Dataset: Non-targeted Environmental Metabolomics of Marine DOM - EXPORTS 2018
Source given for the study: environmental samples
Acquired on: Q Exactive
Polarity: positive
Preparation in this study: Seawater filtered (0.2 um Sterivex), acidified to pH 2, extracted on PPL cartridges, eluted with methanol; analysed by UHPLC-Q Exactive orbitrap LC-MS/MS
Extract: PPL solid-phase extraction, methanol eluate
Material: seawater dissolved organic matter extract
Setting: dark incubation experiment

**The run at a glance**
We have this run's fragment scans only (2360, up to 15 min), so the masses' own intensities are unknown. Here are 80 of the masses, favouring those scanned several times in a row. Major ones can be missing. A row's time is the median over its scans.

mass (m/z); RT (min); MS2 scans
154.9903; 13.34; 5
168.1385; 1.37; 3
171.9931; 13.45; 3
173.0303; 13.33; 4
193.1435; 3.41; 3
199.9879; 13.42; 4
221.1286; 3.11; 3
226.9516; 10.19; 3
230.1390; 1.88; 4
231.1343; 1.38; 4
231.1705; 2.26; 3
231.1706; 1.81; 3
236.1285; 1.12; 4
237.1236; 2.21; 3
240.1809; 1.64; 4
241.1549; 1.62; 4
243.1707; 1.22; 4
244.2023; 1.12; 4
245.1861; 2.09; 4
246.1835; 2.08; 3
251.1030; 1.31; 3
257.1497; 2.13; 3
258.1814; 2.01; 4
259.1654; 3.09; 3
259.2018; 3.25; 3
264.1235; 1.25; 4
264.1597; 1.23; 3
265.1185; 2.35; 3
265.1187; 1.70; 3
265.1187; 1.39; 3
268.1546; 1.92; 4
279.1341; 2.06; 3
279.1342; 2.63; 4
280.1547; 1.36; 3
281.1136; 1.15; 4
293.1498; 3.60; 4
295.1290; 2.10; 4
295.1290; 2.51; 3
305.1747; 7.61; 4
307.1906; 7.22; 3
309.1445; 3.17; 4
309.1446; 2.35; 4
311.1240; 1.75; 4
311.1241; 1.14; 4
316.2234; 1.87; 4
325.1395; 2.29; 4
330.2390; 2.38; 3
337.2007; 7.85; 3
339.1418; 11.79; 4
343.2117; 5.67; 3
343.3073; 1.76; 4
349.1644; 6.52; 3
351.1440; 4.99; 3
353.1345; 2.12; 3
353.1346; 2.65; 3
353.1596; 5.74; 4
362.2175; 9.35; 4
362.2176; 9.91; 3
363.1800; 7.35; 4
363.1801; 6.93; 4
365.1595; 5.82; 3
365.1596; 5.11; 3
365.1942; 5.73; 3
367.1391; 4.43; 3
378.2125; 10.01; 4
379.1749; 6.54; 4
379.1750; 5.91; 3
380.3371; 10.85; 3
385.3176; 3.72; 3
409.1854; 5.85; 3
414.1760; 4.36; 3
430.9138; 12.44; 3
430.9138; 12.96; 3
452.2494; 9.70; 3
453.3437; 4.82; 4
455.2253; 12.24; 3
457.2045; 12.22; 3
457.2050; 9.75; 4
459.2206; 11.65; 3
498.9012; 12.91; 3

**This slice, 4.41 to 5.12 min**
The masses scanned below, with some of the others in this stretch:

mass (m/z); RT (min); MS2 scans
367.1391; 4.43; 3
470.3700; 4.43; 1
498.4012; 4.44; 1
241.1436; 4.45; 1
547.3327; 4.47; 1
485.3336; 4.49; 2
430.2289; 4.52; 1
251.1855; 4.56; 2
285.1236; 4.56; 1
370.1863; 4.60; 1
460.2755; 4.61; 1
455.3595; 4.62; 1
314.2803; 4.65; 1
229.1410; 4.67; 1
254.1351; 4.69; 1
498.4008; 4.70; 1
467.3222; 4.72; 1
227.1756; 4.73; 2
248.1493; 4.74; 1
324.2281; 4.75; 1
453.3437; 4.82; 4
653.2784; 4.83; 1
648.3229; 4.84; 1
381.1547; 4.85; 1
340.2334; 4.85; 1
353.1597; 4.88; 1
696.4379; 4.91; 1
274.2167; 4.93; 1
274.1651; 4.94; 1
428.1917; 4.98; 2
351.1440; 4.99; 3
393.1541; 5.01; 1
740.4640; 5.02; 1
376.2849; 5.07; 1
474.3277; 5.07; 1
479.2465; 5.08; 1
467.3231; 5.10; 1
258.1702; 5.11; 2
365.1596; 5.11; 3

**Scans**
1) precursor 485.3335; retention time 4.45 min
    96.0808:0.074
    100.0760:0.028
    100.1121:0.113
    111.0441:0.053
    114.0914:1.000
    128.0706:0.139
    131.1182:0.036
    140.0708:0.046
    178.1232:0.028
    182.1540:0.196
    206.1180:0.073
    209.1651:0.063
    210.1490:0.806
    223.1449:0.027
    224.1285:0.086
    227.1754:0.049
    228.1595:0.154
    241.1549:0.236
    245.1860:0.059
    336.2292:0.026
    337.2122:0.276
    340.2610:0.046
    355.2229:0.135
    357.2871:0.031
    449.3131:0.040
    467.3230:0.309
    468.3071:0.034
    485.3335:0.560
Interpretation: C24H45N4O6+; most likely C24H44N4O6 as [M+H]+. No structure assigned. Confidence 0.99.
Peaks:
m/z 96.0808 C6H10N+
m/z 100.1121 C6H14N+
m/z 111.0441 C6H7O2+
m/z 114.0914 C6H12NO+
m/z 128.0706 C6H10NO2+
m/z 140.0708 C7H10NO2+
m/z 182.1540 C11H20NO+
m/z 206.1180 C12H16NO2+
m/z 209.1651 C12H21N2O+
m/z 210.1490 C12H20NO2+
m/z 224.1285 C12H18NO3+
m/z 227.1754 C12H23N2O2+
m/z 228.1595 C12H22NO3+
m/z 241.1549 C12H21N2O3+
m/z 245.1860 C12H25N2O3+
m/z 337.2122 C18H29N2O4+ (loss of C6H16N2O2)
m/z 355.2229 C18H31N2O5+ (loss of C6H14N2O)
m/z 467.3230 C24H43N4O5+ (loss of H2O)
m/z 485.3335 precursor

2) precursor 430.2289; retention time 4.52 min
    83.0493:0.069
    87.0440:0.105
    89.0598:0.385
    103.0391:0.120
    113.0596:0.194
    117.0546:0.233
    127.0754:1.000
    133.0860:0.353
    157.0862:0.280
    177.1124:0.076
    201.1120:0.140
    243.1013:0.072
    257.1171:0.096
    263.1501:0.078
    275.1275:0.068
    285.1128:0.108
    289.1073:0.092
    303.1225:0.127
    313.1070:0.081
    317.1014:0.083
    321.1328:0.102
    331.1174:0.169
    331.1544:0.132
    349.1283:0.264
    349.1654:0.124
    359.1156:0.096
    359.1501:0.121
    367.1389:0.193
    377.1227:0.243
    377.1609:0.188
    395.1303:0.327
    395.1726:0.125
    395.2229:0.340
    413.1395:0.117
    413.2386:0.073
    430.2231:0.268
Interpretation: Tentatively COC(=O)COCCOCCOCCOCCOCCOCCOCC(=O)O or a related isomer (C17H32O11, [M+NH4]+). Confidence 0.50. Likely class: Carboxylic acids and derivatives. This scan alone may not settle the call.
Peaks:
m/z 83.0493 C5H7O+
m/z 87.0440 C4H7O2+
m/z 89.0598 C4H9O2+
m/z 103.0391 C4H7O3+
m/z 113.0596 C6H9O2+
m/z 117.0546 C5H9O3+
m/z 127.0754 C7H11O2+
m/z 133.0860 C6H13O3+
m/z 157.0862 C8H13O3+
m/z 177.1124 C8H17O4+
m/z 201.1120 C10H17O4+
Ranked candidates for C17H32O11 [M+NH4]+:
COC(=O)COCCOCCOCCOCCOCCOCCOCC(=O)O 39%
none of these 61%

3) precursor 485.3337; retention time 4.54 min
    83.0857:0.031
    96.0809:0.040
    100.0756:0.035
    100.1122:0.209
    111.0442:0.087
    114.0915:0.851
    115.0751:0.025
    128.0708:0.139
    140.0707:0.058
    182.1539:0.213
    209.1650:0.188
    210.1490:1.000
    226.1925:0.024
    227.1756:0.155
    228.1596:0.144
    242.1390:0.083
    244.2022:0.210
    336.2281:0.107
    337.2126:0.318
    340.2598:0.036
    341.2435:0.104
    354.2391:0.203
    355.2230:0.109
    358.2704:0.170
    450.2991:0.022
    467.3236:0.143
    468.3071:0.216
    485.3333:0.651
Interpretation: C24H45N4O6+; most likely C24H44N4O6 as [M+H]+. No structure assigned. Confidence 0.98. Likely class: Fatty Acyls.
Peaks:
m/z 100.1122 C6H14N+
m/z 111.0442 C6H7O2+
m/z 114.0915 C6H12NO+
m/z 128.0708 C6H10NO2+
m/z 140.0707 C7H10NO2+
m/z 182.1539 C11H20NO+
m/z 209.1650 C12H21N2O+
m/z 210.1490 C12H20NO2+
m/z 227.1756 C12H23N2O2+
m/z 228.1596 C12H22NO3+
m/z 242.1390 C12H20NO4+
m/z 244.2022 C12H26N3O2+
m/z 336.2281 C18H30N3O3+ (loss of C6H15NO3)
m/z 337.2126 C18H29N2O4+ (loss of C6H16N2O2)
m/z 341.2435 C18H33N2O4+ (loss of C6H12N2O2)
m/z 354.2391 C18H32N3O4+ (loss of C6H13NO2)
m/z 355.2230 C18H31N2O5+ (loss of C6H14N2O)
m/z 358.2704 C18H36N3O4+ (loss of C6H9NO2)
m/z 467.3236 C24H43N4O5+ (loss of H2O)
m/z 468.3071 C24H42N3O6+ (loss of NH3)
m/z 485.3333 precursor

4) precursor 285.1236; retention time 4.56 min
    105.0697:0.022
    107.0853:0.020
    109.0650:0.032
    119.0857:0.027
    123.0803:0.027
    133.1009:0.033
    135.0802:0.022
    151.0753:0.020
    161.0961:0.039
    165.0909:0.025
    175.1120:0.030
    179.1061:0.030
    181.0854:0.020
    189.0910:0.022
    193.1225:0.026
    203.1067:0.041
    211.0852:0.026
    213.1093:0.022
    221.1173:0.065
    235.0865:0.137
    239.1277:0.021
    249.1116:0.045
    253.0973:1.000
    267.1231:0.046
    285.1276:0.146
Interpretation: C16H17N2O3+; most likely C16H16N2O3 as [M+H]+. No structure assigned. Confidence 0.96.
Peaks:
m/z 203.1067 C13H15O2+ (loss of C3H2N2O)
m/z 235.0865 C15H11N2O+
m/z 253.0973 C15H13N2O2+ (loss of CH4O)

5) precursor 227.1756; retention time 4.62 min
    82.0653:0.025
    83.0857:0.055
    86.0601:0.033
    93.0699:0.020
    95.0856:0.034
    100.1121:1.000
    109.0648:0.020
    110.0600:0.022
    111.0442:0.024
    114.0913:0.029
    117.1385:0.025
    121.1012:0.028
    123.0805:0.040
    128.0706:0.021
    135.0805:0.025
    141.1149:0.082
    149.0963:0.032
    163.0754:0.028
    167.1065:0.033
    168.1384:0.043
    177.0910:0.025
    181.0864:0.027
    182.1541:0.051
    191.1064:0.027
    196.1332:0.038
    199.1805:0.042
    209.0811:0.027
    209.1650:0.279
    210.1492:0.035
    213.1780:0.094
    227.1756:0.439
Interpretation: Composition C12H23N2O2+; not identified further. Confidence 0.99.
Peaks:
m/z 83.0857 C6H11+ (loss of C6H12N2O2)
m/z 100.1121 C6H14N+ (loss of C6H9NO2)
m/z 168.1384 C10H18NO+ (loss of C2H5NO)
m/z 182.1541 C11H20NO+ (loss of CH3NO)
m/z 199.1805 C11H23N2O+ (loss of CO)
m/z 209.1650 C12H21N2O+ (loss of H2O)
m/z 227.1756 precursor

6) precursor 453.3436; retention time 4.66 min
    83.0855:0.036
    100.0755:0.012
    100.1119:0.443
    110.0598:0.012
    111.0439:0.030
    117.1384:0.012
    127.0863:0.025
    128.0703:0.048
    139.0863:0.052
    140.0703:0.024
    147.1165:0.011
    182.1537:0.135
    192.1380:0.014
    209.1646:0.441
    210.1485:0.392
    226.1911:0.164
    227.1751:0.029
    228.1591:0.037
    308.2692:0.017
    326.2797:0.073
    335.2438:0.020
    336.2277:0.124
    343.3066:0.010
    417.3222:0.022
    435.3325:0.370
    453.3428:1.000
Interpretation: Composition C24H45N4O4+; not identified further. Confidence 1.00. Likely class: Lactams.
Peaks:
m/z 83.0855 C6H11+
m/z 100.1119 C6H14N+
m/z 111.0439 C6H7O2+
m/z 127.0863 C6H11N2O+
m/z 128.0703 C6H10NO2+
m/z 139.0863 C7H11N2O+
m/z 140.0703 C7H10NO2+
m/z 182.1537 C11H20NO+
m/z 209.1646 C12H21N2O+
m/z 210.1485 C12H20NO2+
m/z 226.1911 C12H24N3O+
m/z 227.1751 C12H23N2O2+
m/z 228.1591 C12H22NO3+
m/z 326.2797 C18H36N3O2+ (loss of C6H9NO2)
m/z 335.2438 C18H31N4O2+ (loss of C6H14O2)
m/z 336.2277 C18H30N3O3+ (loss of C6H15NO)
m/z 417.3222 C24H41N4O2+ (loss of 2 H2O)
m/z 435.3325 C24H43N4O3+ (loss of H2O)
m/z 453.3428 precursor

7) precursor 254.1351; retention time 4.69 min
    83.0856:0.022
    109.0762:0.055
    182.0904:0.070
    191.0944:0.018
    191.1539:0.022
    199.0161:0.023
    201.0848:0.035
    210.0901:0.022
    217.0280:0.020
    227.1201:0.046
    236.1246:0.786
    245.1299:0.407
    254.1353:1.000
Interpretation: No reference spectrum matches. No confident formula. Neutral losses: H2O to 236.1246.

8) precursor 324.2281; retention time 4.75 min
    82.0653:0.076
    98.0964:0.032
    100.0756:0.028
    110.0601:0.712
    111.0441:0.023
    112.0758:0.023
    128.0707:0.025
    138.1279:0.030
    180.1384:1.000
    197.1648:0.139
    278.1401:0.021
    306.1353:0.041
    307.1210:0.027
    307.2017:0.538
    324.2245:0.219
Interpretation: Composition C17H30N3O3+; not identified further. Confidence 0.97.
Peaks:
m/z 82.0653 C5H8N+
m/z 110.0601 C6H8NO+
m/z 180.1384 C11H18NO+ (loss of C6H12N2O2)
m/z 197.1648 C11H21N2O+ (loss of C6H9NO2)
m/z 307.2017 C17H27N2O3+ (loss of NH3)
m/z 324.2245 precursor

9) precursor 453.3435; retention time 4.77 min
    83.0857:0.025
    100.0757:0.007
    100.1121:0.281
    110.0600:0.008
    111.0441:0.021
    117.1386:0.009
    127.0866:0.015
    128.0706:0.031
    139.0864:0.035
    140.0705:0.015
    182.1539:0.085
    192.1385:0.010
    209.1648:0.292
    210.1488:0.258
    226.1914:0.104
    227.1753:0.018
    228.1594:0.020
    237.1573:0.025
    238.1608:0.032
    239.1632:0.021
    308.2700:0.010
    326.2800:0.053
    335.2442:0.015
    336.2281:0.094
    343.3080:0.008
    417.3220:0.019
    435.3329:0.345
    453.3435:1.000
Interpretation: Composition C24H45N4O4+; not identified further. Confidence 1.00. Likely class: Lactams.
Peaks:
m/z 83.0857 C6H11+
m/z 100.1121 C6H14N+
m/z 111.0441 C6H7O2+
m/z 127.0866 C6H11N2O+
m/z 128.0706 C6H10NO2+
m/z 139.0864 C7H11N2O+
m/z 140.0705 C7H10NO2+
m/z 182.1539 C11H20NO+
m/z 209.1648 C12H21N2O+
m/z 210.1488 C12H20NO2+
m/z 226.1914 C12H24N3O+
m/z 227.1753 C12H23N2O2+
m/z 228.1594 C12H22NO3+
m/z 326.2800 C18H36N3O2+ (loss of C6H9NO2)
m/z 335.2442 C18H31N4O2+ (loss of C6H14O2)
m/z 336.2281 C18H30N3O3+ (loss of C6H15NO)
m/z 417.3220 C24H41N4O2+ (loss of 2 H2O)
m/z 435.3329 C24H43N4O3+ (loss of H2O)
m/z 453.3435 precursor

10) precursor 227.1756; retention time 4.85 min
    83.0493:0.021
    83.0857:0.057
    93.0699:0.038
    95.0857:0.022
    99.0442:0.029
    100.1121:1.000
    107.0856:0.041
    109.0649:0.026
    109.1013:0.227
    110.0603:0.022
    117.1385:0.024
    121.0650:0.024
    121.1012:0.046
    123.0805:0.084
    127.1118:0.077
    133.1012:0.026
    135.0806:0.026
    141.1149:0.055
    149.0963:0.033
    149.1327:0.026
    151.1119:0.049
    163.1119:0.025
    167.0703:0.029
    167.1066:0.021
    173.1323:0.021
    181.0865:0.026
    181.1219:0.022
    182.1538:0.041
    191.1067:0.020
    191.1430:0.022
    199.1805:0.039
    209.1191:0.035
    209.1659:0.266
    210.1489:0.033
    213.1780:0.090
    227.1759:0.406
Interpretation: Composition C12H23N2O2+; not identified further. Confidence 0.99.
Peaks:
m/z 83.0857 C6H11+ (loss of C6H12N2O2)
m/z 100.1121 C6H14N+ (loss of C6H9NO2)
m/z 107.0856 C8H11+ (loss of C4H12N2O2)
m/z 109.1013 C8H13+ (loss of C4H10N2O2)
m/z 121.1012 C9H13+ (loss of C3H10N2O2)
m/z 127.1118 C8H15O+ (loss of C4H8N2O)
m/z 151.1119 C10H15O+ (loss of C2H8N2O)
m/z 182.1538 C11H20NO+ (loss of CH3NO)
m/z 209.1659 C12H21N2O+ (loss of H2O)
m/z 227.1759 precursor

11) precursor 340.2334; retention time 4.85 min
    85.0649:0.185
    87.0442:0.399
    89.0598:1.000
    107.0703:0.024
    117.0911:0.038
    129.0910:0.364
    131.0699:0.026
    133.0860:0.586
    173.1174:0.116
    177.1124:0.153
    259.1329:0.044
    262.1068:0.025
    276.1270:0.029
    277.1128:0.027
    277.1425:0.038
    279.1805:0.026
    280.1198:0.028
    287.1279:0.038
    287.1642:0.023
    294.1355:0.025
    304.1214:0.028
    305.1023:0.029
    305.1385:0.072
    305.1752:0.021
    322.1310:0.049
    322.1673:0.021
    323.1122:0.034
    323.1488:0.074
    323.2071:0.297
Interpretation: C15H34NO7+; most likely C15H30O7 as [M+NH4]+. No structure assigned. Confidence 1.00.
Peaks:
m/z 85.0649 C5H9O+
m/z 87.0442 C4H7O2+
m/z 89.0598 C4H9O2+
m/z 129.0910 C7H13O2+
m/z 133.0860 C6H13O3+
m/z 173.1174 C9H17O3+
m/z 177.1124 C8H17O4+ (loss of C7H17NO3)
m/z 323.2071 C15H31O7+ (loss of NH3)
Ranked candidates for C15H30O7 [M+NH4]+:
C=CCOCCOCCOCCOCCOCCOCCO 43%
C=C(C)OCCOCCOCCOCCOCCOCCO 4%
none of these 53%

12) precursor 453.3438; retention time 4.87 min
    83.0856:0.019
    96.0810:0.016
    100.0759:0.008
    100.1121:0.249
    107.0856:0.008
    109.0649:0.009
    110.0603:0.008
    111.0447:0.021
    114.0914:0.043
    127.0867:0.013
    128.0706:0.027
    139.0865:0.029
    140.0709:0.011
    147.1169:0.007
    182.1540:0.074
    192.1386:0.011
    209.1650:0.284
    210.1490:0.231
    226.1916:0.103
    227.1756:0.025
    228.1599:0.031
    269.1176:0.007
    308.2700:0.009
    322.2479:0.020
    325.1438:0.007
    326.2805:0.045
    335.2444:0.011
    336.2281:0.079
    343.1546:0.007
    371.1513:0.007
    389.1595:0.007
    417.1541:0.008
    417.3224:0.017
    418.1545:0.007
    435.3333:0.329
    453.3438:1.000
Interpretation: Composition C24H45N4O4+; not identified further. Confidence 1.00.
Peaks:
m/z 83.0856 C6H11+
m/z 96.0810 C6H10N+
m/z 100.1121 C6H14N+
m/z 111.0447 C6H7O2+
m/z 114.0914 C6H12NO+
m/z 128.0706 C6H10NO2+
m/z 139.0865 C7H11N2O+
m/z 182.1540 C11H20NO+
m/z 209.1650 C12H21N2O+
m/z 210.1490 C12H20NO2+
m/z 226.1916 C12H24N3O+
m/z 227.1756 C12H23N2O2+
m/z 228.1599 C12H22NO3+
m/z 322.2479 C18H32N3O2+ (loss of C6H13NO2)
m/z 326.2805 C18H36N3O2+ (loss of C6H9NO2)
m/z 336.2281 C18H30N3O3+ (loss of C6H15NO)
m/z 417.3224 C24H41N4O2+ (loss of 2 H2O)
m/z 435.3333 C24H43N4O3+ (loss of H2O)
m/z 453.3438 precursor

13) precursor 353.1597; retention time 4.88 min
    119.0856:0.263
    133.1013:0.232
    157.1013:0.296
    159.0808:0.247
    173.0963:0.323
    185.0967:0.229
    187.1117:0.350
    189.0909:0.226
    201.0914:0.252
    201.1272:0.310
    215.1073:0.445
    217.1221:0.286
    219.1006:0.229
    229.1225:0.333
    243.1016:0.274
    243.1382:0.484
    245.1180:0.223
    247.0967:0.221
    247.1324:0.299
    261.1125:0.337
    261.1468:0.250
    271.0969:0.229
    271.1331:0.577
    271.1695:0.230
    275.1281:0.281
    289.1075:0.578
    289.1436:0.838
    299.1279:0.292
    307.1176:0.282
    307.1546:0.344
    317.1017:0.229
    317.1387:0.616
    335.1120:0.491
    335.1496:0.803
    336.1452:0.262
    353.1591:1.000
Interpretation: C18H25O7+; most likely C18H24O7 as [M+H]+. No structure assigned. Confidence 0.92.
Peaks:
m/z 119.0856 C9H11+
m/z 133.1013 C10H13+
m/z 157.1013 C12H13+ (loss of C6H12O7)
m/z 159.0808 C11H11O+ (loss of C7H14O6)
m/z 173.0963 C12H13O+ (loss of C6H12O6)
m/z 185.0967 C13H13O+ (loss of C5H12O6)
m/z 187.1117 C13H15O+ (loss of C5H10O6)
m/z 189.0909 C12H13O2+ (loss of C6H12O5)
m/z 201.0914 C13H13O2+ (loss of C5H12O5)
m/z 201.1272 C14H17O+ (loss of C4H8O6)
m/z 215.1073 C14H15O2+ (loss of C4H10O5)
m/z 217.1221 C14H17O2+ (loss of C4H8O5)
m/z 229.1225 C15H17O2+ (loss of C3H8O5)
m/z 243.1016 C15H15O3+
m/z 243.1382 C16H19O2+ (loss of C2H6O5)
m/z 245.1180 C15H17O3+ (loss of C3H8O4)
m/z 247.0967 C14H15O4+ (loss of C4H10O3)
m/z 247.1324 C15H19O3+ (loss of C3H6O4)
m/z 261.1125 C15H17O4+ (loss of C3H8O3)
m/z 271.0969 C16H15O4+
m/z 271.1331 C17H19O3+
m/z 275.1281 C16H19O4+ (loss of C2H6O3)
m/z 289.1075 C16H17O5+
m/z 289.1436 C17H21O4+ (loss of CH2O2 + H2O)
m/z 299.1279 C18H19O4+ (loss of 3 H2O)
m/z 307.1176 C16H19O6+ (loss of C2H6O)
m/z 307.1546 C17H23O5+ (loss of CH2O2)
m/z 317.1387 C18H21O5+ (loss of 2 H2O)
m/z 335.1496 C18H23O6+ (loss of H2O)
m/z 353.1591 precursor

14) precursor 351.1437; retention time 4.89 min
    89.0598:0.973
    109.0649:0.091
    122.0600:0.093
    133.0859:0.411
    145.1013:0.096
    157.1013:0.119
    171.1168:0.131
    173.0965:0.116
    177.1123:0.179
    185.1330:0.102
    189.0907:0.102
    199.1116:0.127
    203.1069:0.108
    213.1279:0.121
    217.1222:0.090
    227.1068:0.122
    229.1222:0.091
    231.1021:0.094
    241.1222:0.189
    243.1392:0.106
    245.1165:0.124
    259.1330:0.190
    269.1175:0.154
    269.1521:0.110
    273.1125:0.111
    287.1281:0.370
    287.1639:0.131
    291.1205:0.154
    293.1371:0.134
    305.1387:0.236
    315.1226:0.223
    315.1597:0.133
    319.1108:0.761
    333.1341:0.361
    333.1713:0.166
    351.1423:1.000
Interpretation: C18H23O7+; most likely C18H22O7 as [M+H]+. No structure assigned. Confidence 0.92.
Peaks:
m/z 89.0598 C4H9O2+
m/z 109.0649 C7H9O+
m/z 133.0859 C6H13O3+
m/z 145.1013 C11H13+
m/z 157.1013 C12H13+ (loss of C6H10O7)
m/z 171.1168 C13H15+ (loss of C5H8O7)
m/z 173.0965 C12H13O+ (loss of C6H10O6)
m/z 177.1123 C8H17O4+ (loss of C10H6O3)
m/z 185.1330 C14H17+ (loss of C4H6O7)
m/z 189.0907 C12H13O2+ (loss of C6H10O5)
m/z 199.1116 C14H15O+ (loss of C4H8O6)
m/z 203.1069 C13H15O2+ (loss of C5H8O5)
m/z 213.1279 C15H17O+ (loss of C3H6O6)
m/z 217.1222 C14H17O2+ (loss of C4H6O5)
m/z 227.1068 C15H15O2+ (loss of C3H8O5)
m/z 229.1222 C15H17O2+ (loss of C3H6O5)
m/z 231.1021 C14H15O3+ (loss of C4H8O4)
m/z 241.1222 C16H17O2+ (loss of C2H6O5)
m/z 245.1165 C15H17O3+ (loss of C3H6O4)
m/z 259.1330 C16H19O3+ (loss of C2H4O4)
m/z 269.1175 C17H17O3+
m/z 273.1125 C16H17O4+ (loss of C2H6O3)
m/z 287.1281 C17H19O4+ (loss of CH2O2 + H2O)
m/z 305.1387 C17H21O5+ (loss of CH2O2)
m/z 315.1226 C18H19O5+ (loss of 2 H2O)
m/z 333.1341 C18H21O6+ (loss of H2O)
m/z 351.1423 precursor

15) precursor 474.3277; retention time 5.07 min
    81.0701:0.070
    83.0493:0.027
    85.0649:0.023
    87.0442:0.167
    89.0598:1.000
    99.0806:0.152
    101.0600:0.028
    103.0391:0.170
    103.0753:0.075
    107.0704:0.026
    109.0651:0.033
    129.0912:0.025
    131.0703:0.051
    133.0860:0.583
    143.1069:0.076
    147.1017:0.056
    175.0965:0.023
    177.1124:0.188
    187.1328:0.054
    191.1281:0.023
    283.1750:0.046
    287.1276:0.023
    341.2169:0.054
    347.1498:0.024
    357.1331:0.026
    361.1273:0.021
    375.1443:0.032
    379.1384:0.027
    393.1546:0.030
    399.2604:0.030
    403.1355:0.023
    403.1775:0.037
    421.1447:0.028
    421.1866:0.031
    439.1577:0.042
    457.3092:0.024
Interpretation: C21H48NO10+; most likely C21H44O10 as [M+NH4]+. No structure assigned. Confidence 0.97.
Peaks:
m/z 81.0701 C6H9+
m/z 87.0442 C4H7O2+
m/z 89.0598 C4H9O2+
m/z 99.0806 C6H11O+
m/z 103.0391 C4H7O3+
m/z 103.0753 C5H11O2+
m/z 131.0703 C6H11O3+
m/z 133.0860 C6H13O3+
m/z 143.1069 C8H15O2+
m/z 147.1017 C7H15O3+
m/z 177.1124 C8H17O4+
m/z 187.1328 C10H19O3+
m/z 283.1750 C12H27O7+ (loss of C9H21NO3)
m/z 341.2169 C15H33O8+ (loss of C6H15NO2)

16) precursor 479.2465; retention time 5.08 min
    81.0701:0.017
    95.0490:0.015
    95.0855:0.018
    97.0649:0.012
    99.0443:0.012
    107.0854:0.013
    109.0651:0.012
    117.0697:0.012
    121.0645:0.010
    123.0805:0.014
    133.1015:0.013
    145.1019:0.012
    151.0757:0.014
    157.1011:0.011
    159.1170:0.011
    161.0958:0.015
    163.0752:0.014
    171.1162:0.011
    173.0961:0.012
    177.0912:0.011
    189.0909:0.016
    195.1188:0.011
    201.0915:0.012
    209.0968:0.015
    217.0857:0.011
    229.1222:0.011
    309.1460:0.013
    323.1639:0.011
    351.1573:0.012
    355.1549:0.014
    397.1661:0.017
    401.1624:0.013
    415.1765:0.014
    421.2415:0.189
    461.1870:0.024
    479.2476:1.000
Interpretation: Best ion formula, uncertain: C20H40NaO11+. This ion alone may not settle the call. Confidence 0.70.
Peaks:
m/z 81.0701 C6H9+
m/z 95.0490 C6H7O+
m/z 95.0855 C7H11+
m/z 97.0649 C6H9O+
m/z 99.0443 C5H7O2+
m/z 107.0854 C8H11+
m/z 109.0651 C7H9O+
m/z 117.0697 C9H9+
m/z 121.0645 C8H9O+
m/z 133.1015 C10H13+
m/z 145.1019 C11H13+
m/z 151.0757 C9H11O2+
m/z 157.1011 C12H13+
m/z 159.1170 C12H15+
m/z 161.0958 C11H13O+
m/z 163.0752 C10H11O2+
m/z 171.1162 C13H15+
m/z 173.0961 C12H13O+
m/z 177.0912 C11H13O2+
m/z 189.0909 C12H13O2+
m/z 201.0915 C13H13O2+
m/z 209.0968 C15H13O+
m/z 217.0857 C13H13O3+
m/z 229.1222 C15H17O2+
m/z 421.2415 C18H38NaO9+ (loss of C2H2O2)
m/z 479.2476 precursor

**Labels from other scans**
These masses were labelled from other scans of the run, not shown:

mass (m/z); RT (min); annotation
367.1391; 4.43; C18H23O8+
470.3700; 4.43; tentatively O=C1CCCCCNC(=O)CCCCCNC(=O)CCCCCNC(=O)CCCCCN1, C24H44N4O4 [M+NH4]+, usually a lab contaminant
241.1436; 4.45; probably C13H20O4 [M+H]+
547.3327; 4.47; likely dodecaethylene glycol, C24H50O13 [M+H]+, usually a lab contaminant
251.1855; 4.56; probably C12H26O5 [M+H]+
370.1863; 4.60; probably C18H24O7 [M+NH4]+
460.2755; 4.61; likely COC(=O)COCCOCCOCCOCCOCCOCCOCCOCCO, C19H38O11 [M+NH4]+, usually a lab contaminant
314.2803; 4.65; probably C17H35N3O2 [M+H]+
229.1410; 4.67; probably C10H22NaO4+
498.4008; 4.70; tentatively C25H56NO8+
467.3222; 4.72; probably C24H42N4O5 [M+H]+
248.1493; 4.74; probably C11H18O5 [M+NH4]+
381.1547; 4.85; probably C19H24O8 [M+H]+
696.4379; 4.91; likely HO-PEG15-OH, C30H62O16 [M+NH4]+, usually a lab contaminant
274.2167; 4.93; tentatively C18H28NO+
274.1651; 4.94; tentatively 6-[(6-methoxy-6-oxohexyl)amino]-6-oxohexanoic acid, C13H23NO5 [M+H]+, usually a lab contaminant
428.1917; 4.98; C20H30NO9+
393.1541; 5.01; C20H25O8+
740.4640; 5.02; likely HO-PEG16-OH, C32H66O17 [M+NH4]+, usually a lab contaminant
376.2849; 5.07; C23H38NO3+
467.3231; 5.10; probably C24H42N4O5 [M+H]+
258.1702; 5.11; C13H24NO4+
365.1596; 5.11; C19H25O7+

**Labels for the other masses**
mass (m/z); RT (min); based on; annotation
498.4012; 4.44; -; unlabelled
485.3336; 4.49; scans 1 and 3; probably C24H44N4O6 [M+H]+
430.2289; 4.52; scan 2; tentatively COC(=O)COCCOCCOCCOCCOCCOCCOCC(=O)O or an isomer, C17H32O11 [M+NH4]+, usually a lab contaminant
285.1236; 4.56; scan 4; probably C16H16N2O3 [M+H]+
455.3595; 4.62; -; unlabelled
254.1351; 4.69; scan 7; unlabelled
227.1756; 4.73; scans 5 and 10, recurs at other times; C12H23N2O2+ (perhaps background, or a peak's tail)
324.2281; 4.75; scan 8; C17H30N3O3+
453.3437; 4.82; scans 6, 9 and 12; C24H45N4O4+
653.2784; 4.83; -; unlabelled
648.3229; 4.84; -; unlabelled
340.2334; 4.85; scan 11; probably C15H30O7 [M+NH4]+, in a PEG-type series, so probably a contaminant
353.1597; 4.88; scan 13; probably C18H24O7 [M+H]+
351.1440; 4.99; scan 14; probably C18H22O7 [M+H]+
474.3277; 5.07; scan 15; probably C21H44O10 [M+NH4]+
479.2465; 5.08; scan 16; tentatively C20H40NaO11+